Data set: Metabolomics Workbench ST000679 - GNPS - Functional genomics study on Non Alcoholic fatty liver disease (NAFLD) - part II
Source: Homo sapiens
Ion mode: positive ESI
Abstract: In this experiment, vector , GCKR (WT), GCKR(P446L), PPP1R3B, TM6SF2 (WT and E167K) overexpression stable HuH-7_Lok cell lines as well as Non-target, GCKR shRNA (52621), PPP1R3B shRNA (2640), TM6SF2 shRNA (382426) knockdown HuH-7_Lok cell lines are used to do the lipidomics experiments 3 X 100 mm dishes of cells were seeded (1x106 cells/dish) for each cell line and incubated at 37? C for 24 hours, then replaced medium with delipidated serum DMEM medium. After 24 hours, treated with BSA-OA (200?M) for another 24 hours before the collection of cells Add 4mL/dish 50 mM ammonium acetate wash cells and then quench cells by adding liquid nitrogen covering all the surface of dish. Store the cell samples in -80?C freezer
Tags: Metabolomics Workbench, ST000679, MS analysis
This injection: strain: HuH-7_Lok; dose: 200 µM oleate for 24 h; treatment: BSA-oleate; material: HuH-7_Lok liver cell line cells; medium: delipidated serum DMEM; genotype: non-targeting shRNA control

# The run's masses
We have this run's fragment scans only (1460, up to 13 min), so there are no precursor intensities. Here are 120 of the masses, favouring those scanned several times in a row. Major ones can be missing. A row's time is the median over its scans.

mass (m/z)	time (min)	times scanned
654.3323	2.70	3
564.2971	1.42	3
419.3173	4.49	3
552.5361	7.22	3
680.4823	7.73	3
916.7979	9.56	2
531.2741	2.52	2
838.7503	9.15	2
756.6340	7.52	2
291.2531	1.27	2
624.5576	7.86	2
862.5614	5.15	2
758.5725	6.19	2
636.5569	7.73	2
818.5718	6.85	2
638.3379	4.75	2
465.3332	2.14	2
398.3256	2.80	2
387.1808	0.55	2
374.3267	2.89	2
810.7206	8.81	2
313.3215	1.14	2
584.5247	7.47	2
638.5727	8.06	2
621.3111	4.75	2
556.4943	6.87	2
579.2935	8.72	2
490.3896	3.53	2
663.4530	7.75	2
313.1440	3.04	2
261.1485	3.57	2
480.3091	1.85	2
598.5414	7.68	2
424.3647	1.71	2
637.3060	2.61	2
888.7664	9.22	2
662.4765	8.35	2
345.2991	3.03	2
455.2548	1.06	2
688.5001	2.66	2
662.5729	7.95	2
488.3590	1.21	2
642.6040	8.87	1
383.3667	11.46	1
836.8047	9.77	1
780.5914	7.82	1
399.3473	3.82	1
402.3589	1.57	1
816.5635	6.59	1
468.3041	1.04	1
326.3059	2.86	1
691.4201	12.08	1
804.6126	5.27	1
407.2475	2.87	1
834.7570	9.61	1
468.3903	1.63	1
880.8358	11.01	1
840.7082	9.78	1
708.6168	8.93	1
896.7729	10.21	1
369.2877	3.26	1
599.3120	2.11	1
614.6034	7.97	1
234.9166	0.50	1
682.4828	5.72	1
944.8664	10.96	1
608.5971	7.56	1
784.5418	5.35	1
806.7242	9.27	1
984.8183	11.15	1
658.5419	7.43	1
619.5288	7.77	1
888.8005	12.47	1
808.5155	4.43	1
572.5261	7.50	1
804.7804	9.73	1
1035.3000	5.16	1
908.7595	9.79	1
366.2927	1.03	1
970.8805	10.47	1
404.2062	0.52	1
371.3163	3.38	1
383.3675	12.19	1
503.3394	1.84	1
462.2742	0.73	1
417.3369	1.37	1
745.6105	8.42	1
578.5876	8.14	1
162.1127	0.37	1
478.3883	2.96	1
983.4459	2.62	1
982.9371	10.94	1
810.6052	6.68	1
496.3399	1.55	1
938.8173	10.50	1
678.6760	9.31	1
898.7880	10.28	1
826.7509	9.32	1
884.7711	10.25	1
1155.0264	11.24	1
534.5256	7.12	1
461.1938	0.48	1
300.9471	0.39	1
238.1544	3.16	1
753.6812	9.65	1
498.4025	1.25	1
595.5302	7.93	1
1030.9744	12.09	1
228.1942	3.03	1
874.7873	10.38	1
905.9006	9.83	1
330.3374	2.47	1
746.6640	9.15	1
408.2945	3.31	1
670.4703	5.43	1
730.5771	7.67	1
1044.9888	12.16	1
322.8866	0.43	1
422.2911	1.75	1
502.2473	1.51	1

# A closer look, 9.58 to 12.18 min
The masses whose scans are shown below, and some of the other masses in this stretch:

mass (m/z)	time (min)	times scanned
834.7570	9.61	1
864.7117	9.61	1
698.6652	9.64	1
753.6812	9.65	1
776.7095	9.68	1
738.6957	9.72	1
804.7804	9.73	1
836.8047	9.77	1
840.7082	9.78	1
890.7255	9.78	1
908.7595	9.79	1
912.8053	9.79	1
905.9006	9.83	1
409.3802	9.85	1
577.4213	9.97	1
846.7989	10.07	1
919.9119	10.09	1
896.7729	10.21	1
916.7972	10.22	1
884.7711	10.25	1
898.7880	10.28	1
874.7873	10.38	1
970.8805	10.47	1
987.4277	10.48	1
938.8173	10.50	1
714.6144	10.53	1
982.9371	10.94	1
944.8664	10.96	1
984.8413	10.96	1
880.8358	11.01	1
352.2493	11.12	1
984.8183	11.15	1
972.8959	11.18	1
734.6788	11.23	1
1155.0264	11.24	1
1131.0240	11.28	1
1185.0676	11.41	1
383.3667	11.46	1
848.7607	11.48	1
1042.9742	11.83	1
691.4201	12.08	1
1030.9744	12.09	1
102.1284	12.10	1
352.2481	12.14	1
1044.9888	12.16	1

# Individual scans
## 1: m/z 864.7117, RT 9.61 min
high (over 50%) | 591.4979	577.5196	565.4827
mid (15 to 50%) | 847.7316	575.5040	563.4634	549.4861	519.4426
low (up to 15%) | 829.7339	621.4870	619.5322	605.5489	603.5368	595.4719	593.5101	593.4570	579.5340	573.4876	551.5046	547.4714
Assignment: [M+NH4]+ of TG 52:8, C55H90O6 (rule-based lipid annotation).
Peaks: 621.4870 C41H65O4+; 605.5489 C39H73O4+; 603.5368 C39H71O4+; 595.4719 C39H63O4+; 593.4570 C39H61O4+; 591.4979 C37H67O5+; 579.5340 C37H71O4+; 577.5196 C37H69O4+; 575.5040 C37H67O4+; 573.4876 C37H65O4+; 565.4827 C35H65O5+; 551.5046 C35H67O4+; 549.4861 C35H65O4+; 547.4714 C35H63O4+; 519.4426 C33H59O4+

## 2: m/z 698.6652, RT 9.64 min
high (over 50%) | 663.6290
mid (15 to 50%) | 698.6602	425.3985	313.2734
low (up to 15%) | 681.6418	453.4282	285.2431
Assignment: Level 3: DG 40:0 | C43H84O5 | [M+NH4]+.
Peaks: 698.6602 C43H88NO5+ precursor; 681.6418 C43H85O5+; 663.6290 C43H83O4+; 453.4282 C29H57O3+; 425.3985 C27H53O3+; 313.2734 C19H37O3+; 285.2431 C17H33O3+

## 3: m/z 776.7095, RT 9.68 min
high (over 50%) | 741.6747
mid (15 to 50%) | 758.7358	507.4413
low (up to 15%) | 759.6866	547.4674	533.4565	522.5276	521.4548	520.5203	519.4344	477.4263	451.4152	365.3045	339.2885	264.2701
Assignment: Likely formula C49H90O5 ([M+NH4]+, ion C49H94NO5+). Confidence 0.95. Class: Glycerolipids.
Peaks: 759.6866 C49H91O5+; 741.6747 C49H89O4+; 533.4565 C34H61O4+; 521.4548 C33H61O4+; 507.4413 C32H59O4+; 451.4152 C29H55O3+; 365.3045 C23H41O3+; 339.2885 C21H39O3+; 264.2701 C18H34N+

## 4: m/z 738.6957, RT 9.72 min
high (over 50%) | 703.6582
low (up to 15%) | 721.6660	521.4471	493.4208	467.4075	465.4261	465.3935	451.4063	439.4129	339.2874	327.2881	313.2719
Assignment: Likely formula C46H88O5 ([M+NH4]+, ion C46H92NO5+). Confidence 0.97.
Peaks: 703.6582 C46H87O4+; 467.4075 C29H55O4+; 439.4129 C28H55O3+; 339.2874 C21H39O3+; 327.2881 C20H39O3+; 313.2719 C19H37O3+

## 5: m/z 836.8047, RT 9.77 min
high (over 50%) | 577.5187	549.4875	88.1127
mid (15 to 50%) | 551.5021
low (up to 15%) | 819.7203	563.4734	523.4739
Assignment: Tentative composition C53H106NO5+.

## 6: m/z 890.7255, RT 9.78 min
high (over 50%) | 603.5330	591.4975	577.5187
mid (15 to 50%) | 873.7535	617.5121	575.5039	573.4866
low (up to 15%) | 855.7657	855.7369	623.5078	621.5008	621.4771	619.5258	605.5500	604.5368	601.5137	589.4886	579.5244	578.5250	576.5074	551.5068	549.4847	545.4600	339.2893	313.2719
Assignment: Likely formula C57H92O6 ([M+NH4]+, ion C57H96NO6+). Confidence 0.91.
Peaks: 617.5121 C39H69O5+; 605.5500 C39H73O4+; 603.5330 C39H71O4+; 591.4975 C37H67O5+; 577.5187 C37H69O4+; 575.5039 C37H67O4+; 573.4866 C37H65O4+; 549.4847 C35H65O4+; 545.4600 C38H59NO+•; 339.2893 C21H39O3+

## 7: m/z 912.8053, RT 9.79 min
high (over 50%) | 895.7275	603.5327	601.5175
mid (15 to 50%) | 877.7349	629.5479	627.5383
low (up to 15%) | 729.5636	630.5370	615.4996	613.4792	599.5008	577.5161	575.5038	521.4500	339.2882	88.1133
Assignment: Composition C58H106NO6+; not identified further. Confidence 0.96. Class: Glycerolipids.
Peaks: 629.5479 C41H73O4+; 627.5383 C41H71O4+; 615.4996 C39H67O5+; 613.4792 C39H65O5+; 603.5327 C39H71O4+; 601.5175 C39H69O4+; 599.5008 C39H67O4+; 577.5161 C37H69O4+; 575.5038 C37H67O4+; 339.2882 C21H39O3+

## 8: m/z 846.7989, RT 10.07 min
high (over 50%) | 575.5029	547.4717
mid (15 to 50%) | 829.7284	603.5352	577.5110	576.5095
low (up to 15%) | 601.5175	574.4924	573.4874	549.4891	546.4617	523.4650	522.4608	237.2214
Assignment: Tentative composition C54H104NO5+.
Peaks: 603.5352 C39H71O4+; 576.5095 C37H68O4+•; 575.5029 C37H67O4+; 549.4891 C35H65O4+; 547.4717 C35H63O4+; 237.2214 C16H29O+

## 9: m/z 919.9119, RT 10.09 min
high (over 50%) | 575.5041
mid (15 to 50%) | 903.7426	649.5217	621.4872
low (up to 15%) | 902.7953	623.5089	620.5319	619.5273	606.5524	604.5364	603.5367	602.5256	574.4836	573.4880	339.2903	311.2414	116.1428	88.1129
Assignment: Low-mass fragments fit 116.1428 C7H18N+, 88.1129 C5H14N+.

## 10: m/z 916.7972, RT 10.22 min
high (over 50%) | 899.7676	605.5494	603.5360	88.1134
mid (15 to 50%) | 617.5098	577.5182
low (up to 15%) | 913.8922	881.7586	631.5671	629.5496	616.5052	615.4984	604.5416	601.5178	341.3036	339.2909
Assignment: Tentative composition C57H106NO7+. This ion alone may not settle the call. Confidence 0.80.
Peaks: 899.7676 C57H103O7+; 881.7586 C57H101O6+; 631.5671 C41H75O4+; 629.5496 C41H73O4+; 615.4984 C39H67O5+; 605.5494 C39H73O4+; 603.5360 C39H71O4+; 601.5178 C39H69O4+; 577.5182 C37H69O4+; 341.3036 C21H41O3+; 339.2909 C21H39O3+

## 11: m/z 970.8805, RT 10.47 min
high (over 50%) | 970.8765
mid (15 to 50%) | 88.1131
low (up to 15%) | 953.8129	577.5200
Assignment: Tentative composition C62H116NO6+. Confidence 0.59.
Peaks: 970.8765 C62H116NO6+ precursor; 577.5200 C37H69O4+; 88.1131 C5H14N+

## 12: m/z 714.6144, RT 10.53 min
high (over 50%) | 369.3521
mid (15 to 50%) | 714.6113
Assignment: Likely the lipid CE 22:6 (C49H76O2, [M+NH4]+). Confidence 0.82.
Peaks: 714.6113 C49H80NO2+ precursor; 369.3521 C27H45+

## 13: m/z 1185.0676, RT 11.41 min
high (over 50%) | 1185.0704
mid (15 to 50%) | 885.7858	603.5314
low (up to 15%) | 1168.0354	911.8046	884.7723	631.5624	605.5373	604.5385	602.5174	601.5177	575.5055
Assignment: Composition C75H140NO8+; not identified further. The selected precursor is its M+2 isotope peak.

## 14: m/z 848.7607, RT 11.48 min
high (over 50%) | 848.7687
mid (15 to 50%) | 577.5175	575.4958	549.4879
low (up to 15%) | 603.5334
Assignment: Tentative composition C53H100NO6+.

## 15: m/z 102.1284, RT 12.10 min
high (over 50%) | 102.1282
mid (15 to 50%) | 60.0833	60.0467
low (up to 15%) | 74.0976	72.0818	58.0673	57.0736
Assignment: Tentative composition C6H16N+.

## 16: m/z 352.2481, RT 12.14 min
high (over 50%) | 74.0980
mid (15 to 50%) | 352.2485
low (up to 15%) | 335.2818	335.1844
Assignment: Composition C20H34NO4+; not identified further. A better scan would help confirm this.

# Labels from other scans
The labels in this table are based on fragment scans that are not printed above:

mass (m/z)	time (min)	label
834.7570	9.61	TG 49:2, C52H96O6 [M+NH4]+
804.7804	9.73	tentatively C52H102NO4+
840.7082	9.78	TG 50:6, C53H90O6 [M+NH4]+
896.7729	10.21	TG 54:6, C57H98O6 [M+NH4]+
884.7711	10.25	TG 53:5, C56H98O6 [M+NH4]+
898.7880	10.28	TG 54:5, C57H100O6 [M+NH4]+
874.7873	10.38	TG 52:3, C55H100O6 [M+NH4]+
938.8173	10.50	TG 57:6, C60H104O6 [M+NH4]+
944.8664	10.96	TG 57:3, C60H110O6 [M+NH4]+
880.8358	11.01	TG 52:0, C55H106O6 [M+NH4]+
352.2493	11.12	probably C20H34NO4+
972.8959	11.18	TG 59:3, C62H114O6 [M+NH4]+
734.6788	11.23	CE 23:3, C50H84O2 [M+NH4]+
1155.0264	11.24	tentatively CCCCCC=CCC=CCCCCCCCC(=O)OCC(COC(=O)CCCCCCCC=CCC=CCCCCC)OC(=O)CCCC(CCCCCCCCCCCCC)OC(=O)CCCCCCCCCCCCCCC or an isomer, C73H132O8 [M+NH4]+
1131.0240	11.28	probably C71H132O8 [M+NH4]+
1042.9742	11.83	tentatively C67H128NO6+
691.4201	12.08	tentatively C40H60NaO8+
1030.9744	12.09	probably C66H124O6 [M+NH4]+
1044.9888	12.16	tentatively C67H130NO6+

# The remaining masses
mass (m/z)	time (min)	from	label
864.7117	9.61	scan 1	TG 52:8, C55H90O6 [M+NH4]+
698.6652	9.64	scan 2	DG 40:0, C43H84O5 [M+NH4]+
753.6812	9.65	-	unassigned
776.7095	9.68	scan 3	probably C49H90O5 [M+NH4]+
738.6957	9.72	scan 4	probably C46H88O5 [M+NH4]+
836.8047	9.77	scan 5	tentatively C53H106NO5+
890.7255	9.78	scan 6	probably C57H92O6 [M+NH4]+
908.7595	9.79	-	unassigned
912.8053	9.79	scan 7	C58H106NO6+
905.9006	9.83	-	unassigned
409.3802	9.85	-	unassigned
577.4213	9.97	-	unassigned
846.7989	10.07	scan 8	tentatively C54H104NO5+
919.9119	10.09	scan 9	unassigned
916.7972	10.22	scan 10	tentatively C57H106NO7+
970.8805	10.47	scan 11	tentatively C62H116NO6+
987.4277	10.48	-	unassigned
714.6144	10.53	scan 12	likely CE 22:6, C49H76O2 [M+NH4]+
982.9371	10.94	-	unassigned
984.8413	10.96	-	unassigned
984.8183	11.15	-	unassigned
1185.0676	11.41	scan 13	perhaps an isotope peak of C75H140NO8+
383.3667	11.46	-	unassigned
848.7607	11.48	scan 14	perhaps an isotope peak of C53H100NO6+
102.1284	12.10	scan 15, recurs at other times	tentatively C6H16N+ (perhaps background, or a peak's tail)
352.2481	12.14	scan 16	probably C20H34NO4+